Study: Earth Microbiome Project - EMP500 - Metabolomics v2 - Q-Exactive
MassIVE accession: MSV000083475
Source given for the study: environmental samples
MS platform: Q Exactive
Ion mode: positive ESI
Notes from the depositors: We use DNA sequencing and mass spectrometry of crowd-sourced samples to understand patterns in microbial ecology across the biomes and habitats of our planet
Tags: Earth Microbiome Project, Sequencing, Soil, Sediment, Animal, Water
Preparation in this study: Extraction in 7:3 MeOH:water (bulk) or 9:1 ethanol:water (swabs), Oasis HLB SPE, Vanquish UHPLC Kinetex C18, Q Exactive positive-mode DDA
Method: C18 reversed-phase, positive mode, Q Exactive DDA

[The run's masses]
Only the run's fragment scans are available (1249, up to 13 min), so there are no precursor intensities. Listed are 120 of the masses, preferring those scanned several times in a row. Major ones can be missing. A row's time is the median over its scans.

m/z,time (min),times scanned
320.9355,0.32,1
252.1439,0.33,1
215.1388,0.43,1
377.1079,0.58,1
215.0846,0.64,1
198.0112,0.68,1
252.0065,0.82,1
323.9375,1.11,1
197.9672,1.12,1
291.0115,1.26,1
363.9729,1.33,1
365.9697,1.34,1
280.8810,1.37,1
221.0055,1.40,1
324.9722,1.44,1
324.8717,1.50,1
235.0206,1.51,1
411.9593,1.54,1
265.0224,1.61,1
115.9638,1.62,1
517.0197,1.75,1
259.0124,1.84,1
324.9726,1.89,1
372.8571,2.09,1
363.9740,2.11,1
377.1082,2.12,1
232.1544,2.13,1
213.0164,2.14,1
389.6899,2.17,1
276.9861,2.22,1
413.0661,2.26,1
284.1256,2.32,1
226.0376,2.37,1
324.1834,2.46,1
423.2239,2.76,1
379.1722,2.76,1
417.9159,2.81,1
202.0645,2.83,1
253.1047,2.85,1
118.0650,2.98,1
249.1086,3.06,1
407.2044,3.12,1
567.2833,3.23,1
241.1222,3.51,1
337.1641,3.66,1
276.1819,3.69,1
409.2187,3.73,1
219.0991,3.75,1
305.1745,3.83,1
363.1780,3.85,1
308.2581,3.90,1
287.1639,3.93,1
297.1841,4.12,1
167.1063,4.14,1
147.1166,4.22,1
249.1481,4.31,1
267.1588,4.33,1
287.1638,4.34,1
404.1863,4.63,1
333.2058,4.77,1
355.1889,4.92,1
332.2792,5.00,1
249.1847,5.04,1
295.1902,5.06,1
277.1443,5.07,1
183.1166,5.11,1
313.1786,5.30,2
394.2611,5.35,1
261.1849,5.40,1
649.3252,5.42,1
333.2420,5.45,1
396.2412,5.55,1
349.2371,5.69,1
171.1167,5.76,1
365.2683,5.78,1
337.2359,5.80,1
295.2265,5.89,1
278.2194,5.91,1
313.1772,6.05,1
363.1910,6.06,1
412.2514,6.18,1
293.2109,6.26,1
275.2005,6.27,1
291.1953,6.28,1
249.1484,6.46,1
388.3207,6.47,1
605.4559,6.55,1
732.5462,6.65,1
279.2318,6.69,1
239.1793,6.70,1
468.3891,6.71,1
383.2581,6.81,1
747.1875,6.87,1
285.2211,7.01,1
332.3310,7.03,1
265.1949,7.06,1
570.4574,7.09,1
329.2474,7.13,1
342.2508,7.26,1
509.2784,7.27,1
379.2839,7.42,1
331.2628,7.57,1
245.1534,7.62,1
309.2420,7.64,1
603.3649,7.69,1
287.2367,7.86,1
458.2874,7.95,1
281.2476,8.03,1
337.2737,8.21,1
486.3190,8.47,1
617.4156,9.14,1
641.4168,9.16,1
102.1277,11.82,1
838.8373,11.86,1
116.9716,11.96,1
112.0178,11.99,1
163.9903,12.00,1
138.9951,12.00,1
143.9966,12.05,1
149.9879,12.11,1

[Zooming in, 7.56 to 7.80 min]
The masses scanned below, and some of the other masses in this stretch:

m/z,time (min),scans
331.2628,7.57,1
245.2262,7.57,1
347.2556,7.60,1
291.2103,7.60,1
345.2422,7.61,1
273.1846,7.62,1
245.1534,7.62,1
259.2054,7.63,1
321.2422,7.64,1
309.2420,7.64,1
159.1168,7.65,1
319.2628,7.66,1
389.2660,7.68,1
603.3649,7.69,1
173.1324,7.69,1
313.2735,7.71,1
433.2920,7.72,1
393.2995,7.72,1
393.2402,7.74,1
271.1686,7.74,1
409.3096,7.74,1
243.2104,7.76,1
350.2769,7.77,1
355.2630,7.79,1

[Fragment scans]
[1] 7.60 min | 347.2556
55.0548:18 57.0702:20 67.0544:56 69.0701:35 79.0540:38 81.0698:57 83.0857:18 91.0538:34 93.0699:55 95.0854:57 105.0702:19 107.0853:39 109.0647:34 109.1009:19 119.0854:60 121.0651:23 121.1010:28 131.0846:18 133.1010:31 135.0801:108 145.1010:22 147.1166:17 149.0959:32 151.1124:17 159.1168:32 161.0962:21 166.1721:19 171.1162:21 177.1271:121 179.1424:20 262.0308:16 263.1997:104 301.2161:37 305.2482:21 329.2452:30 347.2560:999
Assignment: Tentatively the lipid FA 18:2;O ethyl ester (C20H36O3, [M+Na]+). Another ion of the same compound would help confirm this.
Peak assignments:
- m/z 55.0548 C4H7+
- m/z 57.0702 C4H9+
- m/z 67.0544 C5H7+
- m/z 69.0701 C5H9+
- m/z 79.0540 C6H7+
- m/z 81.0698 C6H9+
- m/z 83.0857 C6H11+
- m/z 91.0538 C7H7+
- m/z 93.0699 C7H9+
- m/z 95.0854 C7H11+
- m/z 105.0702 C8H9+
- m/z 107.0853 C8H11+
- m/z 109.0647 C7H9O+
- m/z 109.1009 C8H13+
- m/z 119.0854 C9H11+
- m/z 121.0651 C8H9O+
- m/z 121.1010 C9H13+
- m/z 131.0846 C10H11+
- m/z 133.1010 C10H13+
- m/z 135.0801 C9H11O+
- m/z 147.1166 C11H15+
- m/z 149.0959 C10H13O+
- m/z 151.1124 C10H15O+ loss of C10H21NaO2
- m/z 159.1168 C12H15+
- m/z 161.0962 C11H13O+
- m/z 171.1162 C13H15+
- m/z 177.1271 C12H17O+
- m/z 179.1424 C12H19O+ loss of C8H17NaO2
- m/z 263.1997 C17H27O2+
- m/z 305.2482 C20H33O2+
- m/z 329.2452 C20H34NaO2+ loss of H2O
- m/z 347.2560 C20H36NaO3+ precursor

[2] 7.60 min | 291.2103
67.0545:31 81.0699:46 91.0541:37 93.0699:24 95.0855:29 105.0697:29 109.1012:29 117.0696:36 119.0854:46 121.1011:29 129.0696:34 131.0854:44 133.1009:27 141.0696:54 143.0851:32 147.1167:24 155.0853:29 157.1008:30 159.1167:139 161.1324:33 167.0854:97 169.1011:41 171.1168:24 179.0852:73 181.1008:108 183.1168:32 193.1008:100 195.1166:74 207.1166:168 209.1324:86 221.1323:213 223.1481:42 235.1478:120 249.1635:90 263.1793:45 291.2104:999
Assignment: Tentative composition C22H27+.
Peak assignments:
- m/z 67.0545 C5H7+
- m/z 81.0699 C6H9+
- m/z 91.0541 C7H7+
- m/z 93.0699 C7H9+ loss of C15H18
- m/z 95.0855 C7H11+ loss of C15H16
- m/z 105.0697 C8H9+ loss of C14H18
- m/z 109.1012 C8H13+ loss of C14H14
- m/z 117.0696 C9H9+ loss of C13H18
- m/z 119.0854 C9H11+ loss of C13H16
- m/z 121.1011 C9H13+ loss of C13H14
- m/z 129.0696 C10H9+ loss of C12H18
- m/z 131.0854 C10H11+ loss of C12H16
- m/z 133.1009 C10H13+ loss of C12H14
- m/z 141.0696 C11H9+ loss of C11H18
- m/z 143.0851 C11H11+ loss of C11H16
- m/z 147.1167 C11H15+ loss of C11H12
- m/z 155.0853 C12H11+ loss of C10H16
- m/z 157.1008 C12H13+ loss of C10H14
- m/z 159.1167 C12H15+ loss of C10H12
- m/z 161.1324 C12H17+ loss of C10H10
- m/z 167.0854 C13H11+ loss of C9H16
- m/z 169.1011 C13H13+ loss of C9H14
- m/z 171.1168 C13H15+ loss of C9H12
- m/z 179.0852 C14H11+ loss of C8H16
- m/z 181.1008 C14H13+ loss of C8H14
- m/z 183.1168 C14H15+ loss of C8H12
- m/z 193.1008 C15H13+ loss of C7H14
- m/z 195.1166 C15H15+ loss of C7H12
- m/z 207.1166 C16H15+ loss of C6H12
- m/z 209.1324 C16H17+ loss of C6H10
- m/z 221.1323 C17H17+ loss of C5H10
- m/z 223.1481 C17H19+ loss of C5H8
- m/z 235.1478 C18H19+ loss of C4H8
- m/z 249.1635 C19H21+ loss of C3H6
- m/z 263.1793 C20H23+ loss of C2H4
- m/z 291.2104 C22H27+ precursor

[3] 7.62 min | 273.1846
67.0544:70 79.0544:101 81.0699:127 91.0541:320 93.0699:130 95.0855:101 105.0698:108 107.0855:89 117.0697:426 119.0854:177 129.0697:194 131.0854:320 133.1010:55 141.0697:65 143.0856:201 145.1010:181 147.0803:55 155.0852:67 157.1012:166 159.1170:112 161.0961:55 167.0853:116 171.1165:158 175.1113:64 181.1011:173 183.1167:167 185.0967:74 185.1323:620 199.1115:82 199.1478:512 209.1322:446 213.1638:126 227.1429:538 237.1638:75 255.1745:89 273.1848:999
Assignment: Ion formula C18H25O2+; adduct and structure open.
Peak assignments:
- m/z 67.0544 C5H7+
- m/z 79.0544 C6H7+ loss of C12H18O2
- m/z 81.0699 C6H9+ loss of C12H16O2
- m/z 91.0541 C7H7+ loss of C11H18O2
- m/z 93.0699 C7H9+ loss of C11H16O2
- m/z 95.0855 C7H11+ loss of C11H14O2
- m/z 105.0698 C8H9+ loss of C10H16O2
- m/z 107.0855 C8H11+ loss of C10H14O2
- m/z 117.0697 C9H9+ loss of C9H16O2
- m/z 119.0854 C9H11+ loss of C9H14O2
- m/z 129.0697 C10H9+ loss of C8H16O2
- m/z 131.0854 C10H11+ loss of C8H14O2
- m/z 133.1010 C10H13+ loss of C8H12O2
- m/z 141.0697 C11H9+ loss of C7H16O2
- m/z 143.0856 C11H11+ loss of C7H14O2
- m/z 147.0803 C10H11O+ loss of C8H14O
- m/z 155.0852 C12H11+ loss of C6H14O2
- m/z 157.1012 C12H13+ loss of C6H12O2
- m/z 159.1170 C12H15+ loss of C6H10O2
- m/z 161.0961 C11H13O+ loss of C7H12O
- m/z 171.1165 C13H15+ loss of C5H10O2
- m/z 175.1113 C12H15O+ loss of C6H10O
- m/z 183.1167 C14H15+ loss of C4H10O2
- m/z 185.0967 C13H13O+ loss of C5H12O
- m/z 185.1323 C14H17+ loss of C4H8O2
- m/z 199.1115 C14H15O+ loss of C4H10O
- m/z 199.1478 C15H19+ loss of C3H6O2
- m/z 209.1322 C16H17+
- m/z 213.1638 C16H21+ loss of C2H4O2
- m/z 227.1429 C16H19O+ loss of C2H6O
- m/z 237.1638 C18H21+ loss of 2 H2O
- m/z 255.1745 C18H23O+ loss of H2O
- m/z 273.1848 C18H25O2+ precursor

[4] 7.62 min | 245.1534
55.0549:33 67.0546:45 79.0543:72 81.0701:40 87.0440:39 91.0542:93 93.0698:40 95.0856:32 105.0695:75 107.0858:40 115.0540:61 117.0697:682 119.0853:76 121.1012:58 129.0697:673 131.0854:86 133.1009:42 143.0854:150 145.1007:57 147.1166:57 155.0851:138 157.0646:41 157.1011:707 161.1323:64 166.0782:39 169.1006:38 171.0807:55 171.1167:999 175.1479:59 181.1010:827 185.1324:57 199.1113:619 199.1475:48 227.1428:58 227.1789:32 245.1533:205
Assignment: Ion formula C16H21O2+; adduct and structure open.
Peak assignments:
- m/z 67.0546 C5H7+ loss of C11H14O2
- m/z 79.0543 C6H7+ loss of C10H14O2
- m/z 81.0701 C6H9+ loss of C10H12O2
- m/z 91.0542 C7H7+ loss of C9H14O2
- m/z 93.0698 C7H9+ loss of C9H12O2
- m/z 105.0695 C8H9+ loss of C8H12O2
- m/z 115.0540 C9H7+ loss of C7H14O2
- m/z 117.0697 C9H9+ loss of C7H12O2
- m/z 119.0853 C9H11+ loss of C7H10O2
- m/z 121.1012 C9H13+ loss of C7H8O2
- m/z 129.0697 C10H9+ loss of C6H12O2
- m/z 131.0854 C10H11+ loss of C6H10O2
- m/z 133.1009 C10H13+ loss of C6H8O2
- m/z 143.0854 C11H11+ loss of C5H10O2
- m/z 147.1166 C11H15+ loss of C5H6O2
- m/z 155.0851 C12H11+ loss of C4H10O2
- m/z 157.0646 C11H9O+ loss of C5H12O
- m/z 157.1011 C12H13+ loss of C4H8O2
- m/z 161.1323 C12H17+ loss of C4H4O2
- m/z 171.0807 C12H11O+ loss of C4H10O
- m/z 171.1167 C13H15+ loss of C3H6O2
- m/z 175.1479 C13H19+ loss of C3H2O2
- m/z 181.1010 C14H13+
- m/z 185.1324 C14H17+ loss of C2H4O2
- m/z 199.1113 C14H15O+ loss of C2H6O
- m/z 199.1475 C15H19+ loss of CH2O2
- m/z 227.1428 C16H19O+ loss of H2O
- m/z 245.1533 C16H21O2+ precursor

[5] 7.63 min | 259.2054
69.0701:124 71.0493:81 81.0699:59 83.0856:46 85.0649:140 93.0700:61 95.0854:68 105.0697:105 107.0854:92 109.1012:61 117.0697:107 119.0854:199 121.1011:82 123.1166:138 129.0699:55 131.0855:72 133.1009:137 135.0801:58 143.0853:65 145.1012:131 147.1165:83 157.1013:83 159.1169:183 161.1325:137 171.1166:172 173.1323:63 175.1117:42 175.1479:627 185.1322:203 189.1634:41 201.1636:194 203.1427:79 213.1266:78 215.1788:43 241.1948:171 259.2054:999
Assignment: Ion formula C18H27O+; adduct and structure open. Class: Prenol lipids.
Peak assignments:
- m/z 69.0701 C5H9+ loss of C13H18O
- m/z 71.0493 C4H7O+ loss of C14H20
- m/z 81.0699 C6H9+ loss of C12H18O
- m/z 83.0856 C6H11+ loss of C12H16O
- m/z 85.0649 C5H9O+ loss of C13H18
- m/z 93.0700 C7H9+ loss of C11H18O
- m/z 95.0854 C7H11+ loss of C11H16O
- m/z 105.0697 C8H9+ loss of C10H18O
- m/z 107.0854 C8H11+ loss of C10H16O
- m/z 109.1012 C8H13+ loss of C10H14O
- m/z 117.0697 C9H9+ loss of C9H18O
- m/z 119.0854 C9H11+ loss of C9H16O
- m/z 121.1011 C9H13+ loss of C9H14O
- m/z 123.1166 C9H15+ loss of C9H12O
- m/z 129.0699 C10H9+ loss of C8H18O
- m/z 131.0855 C10H11+ loss of C8H16O
- m/z 133.1009 C10H13+ loss of C8H14O
- m/z 135.0801 C9H11O+ loss of C9H16
- m/z 143.0853 C11H11+ loss of C7H16O
- m/z 147.1165 C11H15+ loss of C7H12O
- m/z 157.1013 C12H13+ loss of C6H14O
- m/z 159.1169 C12H15+ loss of C6H12O
- m/z 161.1325 C12H17+ loss of C6H10O
- m/z 171.1166 C13H15+ loss of C5H12O
- m/z 173.1323 C13H17+ loss of C5H10O
- m/z 175.1117 C12H15O+ loss of C6H12
- m/z 175.1479 C13H19+ loss of C5H8O
- m/z 185.1322 C14H17+ loss of C4H10O
- m/z 189.1634 C14H21+ loss of C4H6O
- m/z 201.1636 C15H21+ loss of C3H6O
- m/z 203.1427 C14H19O+ loss of C4H8
- m/z 215.1788 C16H23+ loss of C2H4O
- m/z 241.1948 C18H25+ loss of H2O
- m/z 259.2054 C18H27O+ precursor

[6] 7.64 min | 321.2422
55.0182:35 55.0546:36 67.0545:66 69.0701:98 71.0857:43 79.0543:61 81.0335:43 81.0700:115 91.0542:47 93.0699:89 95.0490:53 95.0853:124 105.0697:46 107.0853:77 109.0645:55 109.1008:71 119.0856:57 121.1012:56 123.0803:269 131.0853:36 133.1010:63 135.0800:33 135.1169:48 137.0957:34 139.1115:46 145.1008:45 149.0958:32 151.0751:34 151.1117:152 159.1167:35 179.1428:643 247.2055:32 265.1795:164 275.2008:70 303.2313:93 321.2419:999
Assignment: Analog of FA 18:3;O; mass difference +26.0157, +C2H2. Formula C20H32O3, [M+H]+. The scaffold is a hypothesis.
Peak assignments:
- m/z 55.0546 C4H7+
- m/z 67.0545 C5H7+
- m/z 69.0701 C5H9+
- m/z 71.0857 C5H11+
- m/z 79.0543 C6H7+
- m/z 81.0700 C6H9+
- m/z 91.0542 C7H7+
- m/z 93.0699 C7H9+
- m/z 95.0490 C6H7O+
- m/z 95.0853 C7H11+
- m/z 105.0697 C8H9+
- m/z 107.0853 C8H11+
- m/z 109.0645 C7H9O+
- m/z 109.1008 C8H13+
- m/z 119.0856 C9H11+
- m/z 121.1012 C9H13+
- m/z 123.0803 C8H11O+ loss of C12H22O2
- m/z 131.0853 C10H11+ loss of C10H22O3
- m/z 133.1010 C10H13+ loss of C10H20O3
- m/z 135.0800 C9H11O+ loss of C11H22O2
- m/z 135.1169 C10H15+ loss of C10H18O3
- m/z 137.0957 C9H13O+ loss of C11H20O2
- m/z 151.1117 C10H15O+ loss of C10H18O2
- m/z 159.1167 C12H15+ loss of C8H18O3
- m/z 179.1428 C12H19O+ loss of C8H14O2
- m/z 303.2313 C20H31O2+ loss of H2O
- m/z 321.2419 C20H33O3+ precursor

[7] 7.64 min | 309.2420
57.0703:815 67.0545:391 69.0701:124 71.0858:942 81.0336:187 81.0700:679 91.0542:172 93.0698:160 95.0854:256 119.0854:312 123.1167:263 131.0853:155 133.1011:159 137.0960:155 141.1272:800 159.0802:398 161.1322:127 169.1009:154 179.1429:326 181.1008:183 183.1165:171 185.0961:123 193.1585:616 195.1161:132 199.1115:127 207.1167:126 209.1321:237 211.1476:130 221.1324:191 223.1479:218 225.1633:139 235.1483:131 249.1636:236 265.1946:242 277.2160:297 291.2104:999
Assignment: Ion formula C19H33O3+; adduct and structure open.
Peak assignments:
- m/z 57.0703 C4H9+
- m/z 67.0545 C5H7+
- m/z 69.0701 C5H9+
- m/z 71.0858 C5H11+
- m/z 81.0336 C5H5O+
- m/z 81.0700 C6H9+
- m/z 91.0542 C7H7+
- m/z 93.0698 C7H9+
- m/z 95.0854 C7H11+
- m/z 119.0854 C9H11+ loss of C10H22O3
- m/z 123.1167 C9H15+ loss of C10H18O3
- m/z 131.0853 C10H11+
- m/z 133.1011 C10H13+ loss of C9H20O3
- m/z 137.0960 C9H13O+ loss of C10H20O2
- m/z 141.1272 C9H17O+ loss of C10H16O2
- m/z 159.0802 C11H11O+
- m/z 161.1322 C12H17+ loss of C7H16O3
- m/z 169.1009 C13H13+
- m/z 179.1429 C12H19O+ loss of C7H14O2
- m/z 193.1585 C13H21O+ loss of C6H12O2
- m/z 211.1476 C16H19+
- m/z 225.1633 C17H21+
- m/z 277.2160 C18H29O2+ loss of CH4O

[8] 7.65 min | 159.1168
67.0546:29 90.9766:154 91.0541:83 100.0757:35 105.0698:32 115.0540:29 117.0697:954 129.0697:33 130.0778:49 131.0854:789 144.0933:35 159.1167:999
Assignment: Ion formula C12H15+; adduct and structure open.
Peak assignments:
- m/z 91.0541 C7H7+ loss of C5H8
- m/z 117.0697 C9H9+ loss of C3H6
- m/z 131.0854 C10H11+ loss of C2H4
- m/z 159.1167 C12H15+ precursor

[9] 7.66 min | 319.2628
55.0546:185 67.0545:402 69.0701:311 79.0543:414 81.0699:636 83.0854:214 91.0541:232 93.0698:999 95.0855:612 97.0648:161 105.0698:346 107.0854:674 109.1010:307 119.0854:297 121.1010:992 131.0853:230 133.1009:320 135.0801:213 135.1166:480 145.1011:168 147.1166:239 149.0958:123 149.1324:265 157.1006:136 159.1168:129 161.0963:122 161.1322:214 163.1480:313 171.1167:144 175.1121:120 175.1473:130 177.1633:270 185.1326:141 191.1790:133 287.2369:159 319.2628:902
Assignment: Ion formula C21H35O2+; adduct and structure open.
Peak assignments:
- m/z 55.0546 C4H7+
- m/z 67.0545 C5H7+
- m/z 69.0701 C5H9+
- m/z 79.0543 C6H7+
- m/z 81.0699 C6H9+
- m/z 83.0854 C6H11+
- m/z 91.0541 C7H7+
- m/z 93.0698 C7H9+
- m/z 95.0855 C7H11+
- m/z 97.0648 C6H9O+
- m/z 105.0698 C8H9+
- m/z 107.0854 C8H11+
- m/z 109.1010 C8H13+
- m/z 119.0854 C9H11+
- m/z 121.1010 C9H13+ loss of C12H22O2
- m/z 131.0853 C10H11+ loss of C11H24O2
- m/z 133.1009 C10H13+ loss of C11H22O2
- m/z 135.0801 C9H11O+ loss of C12H24O
- m/z 135.1166 C10H15+ loss of C11H20O2
- m/z 147.1166 C11H15+ loss of C10H20O2
- m/z 149.0958 C10H13O+ loss of C11H22O
- m/z 149.1324 C11H17+ loss of C10H18O2
- m/z 157.1006 C12H13+
- m/z 159.1168 C12H15+ loss of C9H20O2
- m/z 161.0963 C11H13O+ loss of C10H22O
- m/z 161.1322 C12H17+ loss of C9H18O2
- m/z 163.1480 C12H19+ loss of C9H16O2
- m/z 171.1167 C13H15+
- m/z 175.1121 C12H15O+ loss of C9H20O
- m/z 175.1473 C13H19+ loss of C8H16O2
- m/z 177.1633 C13H21+ loss of C8H14O2
- m/z 191.1790 C14H23+ loss of C7H12O2
- m/z 287.2369 C20H31O+ loss of CH4O
- m/z 319.2628 C21H35O2+ precursor

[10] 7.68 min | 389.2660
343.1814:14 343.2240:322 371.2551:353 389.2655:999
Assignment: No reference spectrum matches. Formula candidates: C22H38NaO4+ 0.65. Top candidate: [M+Na]+ of C22H38O4. Under C22H38NaO4+: fragment formulas: 371.2551 C22H36NaO3+, 343.2240 C20H32NaO3+. Neutral losses: H2O to 371.2551, C2H6O to 343.2240.

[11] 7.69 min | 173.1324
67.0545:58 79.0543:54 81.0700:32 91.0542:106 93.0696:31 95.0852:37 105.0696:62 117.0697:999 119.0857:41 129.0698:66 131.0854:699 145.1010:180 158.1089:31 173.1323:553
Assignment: Ion formula C13H17+; adduct and structure open.
Peak assignments:
- m/z 67.0545 C5H7+ loss of C8H10
- m/z 79.0543 C6H7+ loss of C7H10
- m/z 91.0542 C7H7+ loss of C6H10
- m/z 105.0696 C8H9+ loss of C5H8
- m/z 117.0697 C9H9+ loss of C4H8
- m/z 119.0857 C9H11+ loss of C4H6
- m/z 129.0698 C10H9+ loss of C3H8
- m/z 131.0854 C10H11+ loss of C3H6
- m/z 173.1323 C13H17+ precursor

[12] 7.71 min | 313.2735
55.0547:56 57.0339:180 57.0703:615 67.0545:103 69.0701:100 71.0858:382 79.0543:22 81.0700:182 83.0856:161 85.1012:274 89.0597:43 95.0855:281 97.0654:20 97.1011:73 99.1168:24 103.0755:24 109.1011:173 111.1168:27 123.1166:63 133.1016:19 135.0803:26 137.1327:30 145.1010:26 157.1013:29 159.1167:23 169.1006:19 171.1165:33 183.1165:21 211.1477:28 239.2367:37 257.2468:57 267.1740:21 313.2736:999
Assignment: Ion formula C19H37O3+; adduct and structure open. Class: Glycerolipids.
Peak assignments:
- m/z 55.0547 C4H7+
- m/z 57.0339 C3H5O+
- m/z 57.0703 C4H9+
- m/z 67.0545 C5H7+
- m/z 69.0701 C5H9+
- m/z 71.0858 C5H11+
- m/z 81.0700 C6H9+
- m/z 83.0856 C6H11+
- m/z 85.1012 C6H13+
- m/z 95.0855 C7H11+
- m/z 97.1011 C7H13+
- m/z 109.1011 C8H13+
- m/z 111.1168 C8H15+
- m/z 123.1166 C9H15+ loss of C10H22O3
- m/z 135.0803 C9H11O+
- m/z 137.1327 C10H17+ loss of C9H20O3
- m/z 239.2367 C16H31O+ loss of C3H6O2
- m/z 257.2468 C16H33O2+ loss of C3H4O
- m/z 313.2736 C19H37O3+ precursor

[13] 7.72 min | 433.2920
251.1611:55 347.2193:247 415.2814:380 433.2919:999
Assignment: C24H42NaO5+; most likely C24H42O5 as [M+Na]+. No structure assigned.
Peak assignments:
- m/z 251.1611 C13H24NaO3+ loss of C11H18O2
- m/z 347.2193 C19H32NaO4+ loss of C5H10O
- m/z 415.2814 C24H40NaO4+ loss of H2O
- m/z 433.2919 C24H42NaO5+ precursor

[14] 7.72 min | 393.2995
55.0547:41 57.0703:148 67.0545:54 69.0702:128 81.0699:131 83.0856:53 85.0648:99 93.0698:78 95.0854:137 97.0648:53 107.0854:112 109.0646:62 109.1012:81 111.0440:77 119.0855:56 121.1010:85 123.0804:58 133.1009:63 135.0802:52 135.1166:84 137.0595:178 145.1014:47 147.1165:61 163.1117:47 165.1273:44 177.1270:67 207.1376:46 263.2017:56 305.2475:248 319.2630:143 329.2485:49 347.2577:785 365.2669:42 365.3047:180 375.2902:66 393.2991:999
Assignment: Ion formula C24H41O4+; adduct and structure open.
Peak assignments:
- m/z 55.0547 C4H7+
- m/z 57.0703 C4H9+
- m/z 67.0545 C5H7+
- m/z 69.0702 C5H9+
- m/z 81.0699 C6H9+
- m/z 83.0856 C6H11+
- m/z 85.0648 C5H9O+
- m/z 93.0698 C7H9+
- m/z 95.0854 C7H11+
- m/z 97.0648 C6H9O+
- m/z 107.0854 C8H11+
- m/z 109.0646 C7H9O+
- m/z 109.1012 C8H13+
- m/z 111.0440 C6H7O2+
- m/z 119.0855 C9H11+
- m/z 121.1010 C9H13+
- m/z 123.0804 C8H11O+
- m/z 133.1009 C10H13+
- m/z 135.0802 C9H11O+
- m/z 135.1166 C10H15+
- m/z 137.0595 C8H9O2+
- m/z 147.1165 C11H15+
- m/z 163.1117 C11H15O+
- m/z 165.1273 C11H17O+
- m/z 177.1270 C12H17O+
- m/z 207.1376 C13H19O2+ loss of C11H22O2
- m/z 305.2475 C20H33O2+ loss of C4H8O2
- m/z 319.2630 C21H35O2+ loss of C3H6O2
- m/z 347.2577 C22H35O3+ loss of C2H6O
- m/z 365.3047 C23H41O3+ loss of CO
- m/z 375.2902 C24H39O3+ loss of H2O
- m/z 393.2991 C24H41O4+ precursor

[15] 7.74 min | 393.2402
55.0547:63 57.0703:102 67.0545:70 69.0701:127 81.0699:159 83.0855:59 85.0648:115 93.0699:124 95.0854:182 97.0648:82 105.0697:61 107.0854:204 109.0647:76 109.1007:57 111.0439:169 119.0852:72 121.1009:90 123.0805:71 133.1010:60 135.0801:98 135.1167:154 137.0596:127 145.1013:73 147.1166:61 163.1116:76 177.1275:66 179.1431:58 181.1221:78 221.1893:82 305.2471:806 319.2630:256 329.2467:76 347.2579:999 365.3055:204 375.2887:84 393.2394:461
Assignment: Ion formula C19H38O6P+; adduct and structure open. This scan alone may not settle the call.

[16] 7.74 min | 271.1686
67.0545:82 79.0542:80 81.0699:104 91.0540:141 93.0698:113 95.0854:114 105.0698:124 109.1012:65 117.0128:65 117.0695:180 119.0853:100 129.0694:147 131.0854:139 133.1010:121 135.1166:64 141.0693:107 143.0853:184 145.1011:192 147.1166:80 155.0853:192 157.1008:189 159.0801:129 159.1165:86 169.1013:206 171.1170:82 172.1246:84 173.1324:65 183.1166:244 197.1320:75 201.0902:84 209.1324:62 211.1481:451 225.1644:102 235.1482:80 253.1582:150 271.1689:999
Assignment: Ion formula C18H23O2+; adduct and structure open.
Peak assignments:
- m/z 67.0545 C5H7+
- m/z 79.0542 C6H7+ loss of C12H16O2
- m/z 81.0699 C6H9+ loss of C12H14O2
- m/z 91.0540 C7H7+ loss of C11H16O2
- m/z 93.0698 C7H9+ loss of C11H14O2
- m/z 95.0854 C7H11+ loss of C11H12O2
- m/z 105.0698 C8H9+ loss of C10H14O2
- m/z 109.1012 C8H13+ loss of C10H10O2
- m/z 117.0695 C9H9+ loss of C9H14O2
- m/z 119.0853 C9H11+ loss of C9H12O2
- m/z 129.0694 C10H9+ loss of C8H14O2
- m/z 131.0854 C10H11+ loss of C8H12O2
- m/z 133.1010 C10H13+ loss of C8H10O2
- m/z 135.1166 C10H15+ loss of C8H8O2
- m/z 141.0693 C11H9+ loss of C7H14O2
- m/z 143.0853 C11H11+ loss of C7H12O2
- m/z 147.1166 C11H15+ loss of C7H8O2
- m/z 155.0853 C12H11+ loss of C6H12O2
- m/z 157.1008 C12H13+ loss of C6H10O2
- m/z 159.0801 C11H11O+ loss of C7H12O
- m/z 159.1165 C12H15+ loss of C6H8O2
- m/z 169.1013 C13H13+ loss of C5H10O2
- m/z 171.1170 C13H15+ loss of C5H8O2
- m/z 172.1246 C13H16+•
- m/z 173.1324 C13H17+ loss of C5H6O2
- m/z 183.1166 C14H15+ loss of C4H8O2
- m/z 197.1320 C15H17+ loss of C3H6O2
- m/z 201.0902 C13H13O2+ loss of C5H10
- m/z 209.1324 C16H17+ loss of C2H6O2
- m/z 211.1481 C16H19+ loss of C2H4O2
- m/z 225.1644 C17H21+ loss of CH2O2
- m/z 235.1482 C18H19+ loss of 2 H2O
- m/z 253.1582 C18H21O+ loss of H2O
- m/z 271.1689 C18H23O2+ precursor

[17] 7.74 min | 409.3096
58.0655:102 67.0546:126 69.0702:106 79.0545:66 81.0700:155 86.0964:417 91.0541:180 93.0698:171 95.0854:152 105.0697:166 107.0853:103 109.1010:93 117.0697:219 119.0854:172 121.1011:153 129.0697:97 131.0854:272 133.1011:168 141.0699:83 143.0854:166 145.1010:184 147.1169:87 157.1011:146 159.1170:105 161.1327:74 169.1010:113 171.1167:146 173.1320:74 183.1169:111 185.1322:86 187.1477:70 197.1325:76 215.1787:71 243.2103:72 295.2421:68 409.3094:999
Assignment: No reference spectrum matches. No confident formula. Fragments with one fitting formula: 173.1320 C13H17+, 171.1167 C13H15+, 169.1010 C13H13+, 161.1327 C12H17+, 159.1170 C12H15+, 157.1011 C12H13+, 147.1169 C11H15+, 143.0854 C11H11+, 141.0699 C11H9+, 133.1011 C10H13+, 131.0854 C10H11+, 129.0697 C10H9+, 121.1011 C9H13+, 119.0854 C9H11+, 117.0697 C9H9+, 109.1010 C8H13+, 107.0853 C8H11+, 105.0697 C8H9+, 95.0854 C7H11+, 93.0698 C7H9+, 91.0541 C7H7+, 86.0964 C5H12N+, 81.0700 C6H9+, 79.0545 C6H7+, 69.0702 C5H9+, 67.0546 C5H7+, 58.0655 C3H8N+.

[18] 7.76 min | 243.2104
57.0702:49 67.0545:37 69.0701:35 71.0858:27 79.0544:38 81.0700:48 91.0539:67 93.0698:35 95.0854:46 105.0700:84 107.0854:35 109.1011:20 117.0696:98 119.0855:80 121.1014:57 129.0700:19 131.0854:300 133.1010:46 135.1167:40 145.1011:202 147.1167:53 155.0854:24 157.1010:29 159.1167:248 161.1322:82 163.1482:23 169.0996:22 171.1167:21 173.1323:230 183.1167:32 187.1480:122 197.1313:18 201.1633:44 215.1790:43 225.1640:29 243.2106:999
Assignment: Ion formula C18H27+; adduct and structure open.
Peak assignments:
- m/z 57.0702 C4H9+ loss of C14H18
- m/z 67.0545 C5H7+ loss of C13H20
- m/z 69.0701 C5H9+ loss of C13H18
- m/z 71.0858 C5H11+ loss of C13H16
- m/z 79.0544 C6H7+ loss of C12H20
- m/z 81.0700 C6H9+ loss of C12H18
- m/z 91.0539 C7H7+ loss of C11H20
- m/z 93.0698 C7H9+ loss of C11H18
- m/z 95.0854 C7H11+ loss of C11H16
- m/z 105.0700 C8H9+ loss of C10H18
- m/z 107.0854 C8H11+ loss of C10H16
- m/z 109.1011 C8H13+ loss of C10H14
- m/z 117.0696 C9H9+ loss of C9H18
- m/z 119.0855 C9H11+ loss of C9H16
- m/z 121.1014 C9H13+ loss of C9H14
- m/z 129.0700 C10H9+ loss of C8H18
- m/z 131.0854 C10H11+ loss of C8H16
- m/z 133.1010 C10H13+ loss of C8H14
- m/z 135.1167 C10H15+ loss of C8H12
- m/z 147.1167 C11H15+ loss of C7H12
- m/z 157.1010 C12H13+ loss of C6H14
- m/z 159.1167 C12H15+ loss of C6H12
- m/z 161.1322 C12H17+ loss of C6H10
- m/z 163.1482 C12H19+ loss of C6H8
- m/z 171.1167 C13H15+ loss of C5H12
- m/z 173.1323 C13H17+ loss of C5H10
- m/z 187.1480 C14H19+ loss of C4H8
- m/z 201.1633 C15H21+ loss of C3H6
- m/z 215.1790 C16H23+ loss of C2H4
- m/z 243.2106 C18H27+ precursor

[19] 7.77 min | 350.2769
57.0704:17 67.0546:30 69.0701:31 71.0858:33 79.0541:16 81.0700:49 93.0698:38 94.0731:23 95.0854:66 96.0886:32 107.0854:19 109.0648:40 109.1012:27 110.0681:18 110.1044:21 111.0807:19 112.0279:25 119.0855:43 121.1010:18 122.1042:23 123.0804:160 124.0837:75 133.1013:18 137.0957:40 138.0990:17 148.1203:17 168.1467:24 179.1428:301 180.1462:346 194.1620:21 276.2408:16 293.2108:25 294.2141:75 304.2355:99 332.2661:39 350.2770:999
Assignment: C22H37O3+; most likely C22H36O3 as [M+H]+. No structure assigned. The selected precursor is its M+1 isotope peak.

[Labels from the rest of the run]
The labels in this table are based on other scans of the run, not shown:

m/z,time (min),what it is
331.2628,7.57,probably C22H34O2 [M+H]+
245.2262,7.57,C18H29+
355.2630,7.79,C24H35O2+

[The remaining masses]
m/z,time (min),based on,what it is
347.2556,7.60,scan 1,"tentatively FA 18:2;O ethyl ester, C20H36O3 [M+Na]+"
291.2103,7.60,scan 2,tentatively C22H27+
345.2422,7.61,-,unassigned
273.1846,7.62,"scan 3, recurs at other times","C18H25O2+ (perhaps background, or a peak's tail)"
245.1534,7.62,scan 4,C16H21O2+
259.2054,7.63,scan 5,C18H27O+
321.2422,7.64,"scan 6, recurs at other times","probably C20H32O3 [M+H]+ (perhaps background, or a peak's tail)"
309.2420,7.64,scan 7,C19H33O3+
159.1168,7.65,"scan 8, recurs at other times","C12H15+ (perhaps background, or a peak's tail)"
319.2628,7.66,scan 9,C21H35O2+
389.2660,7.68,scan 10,unassigned
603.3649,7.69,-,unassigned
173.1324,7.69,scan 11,C13H17+
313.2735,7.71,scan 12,C19H37O3+
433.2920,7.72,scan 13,probably C24H42O5 [M+Na]+
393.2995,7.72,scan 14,C24H41O4+
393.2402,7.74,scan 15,probably C19H38O6P+
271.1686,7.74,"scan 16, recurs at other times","C18H23O2+ (perhaps background, or a peak's tail)"
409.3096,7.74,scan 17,unassigned
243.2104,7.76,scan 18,C18H27+
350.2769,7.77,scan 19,perhaps an isotope peak of C22H37O3+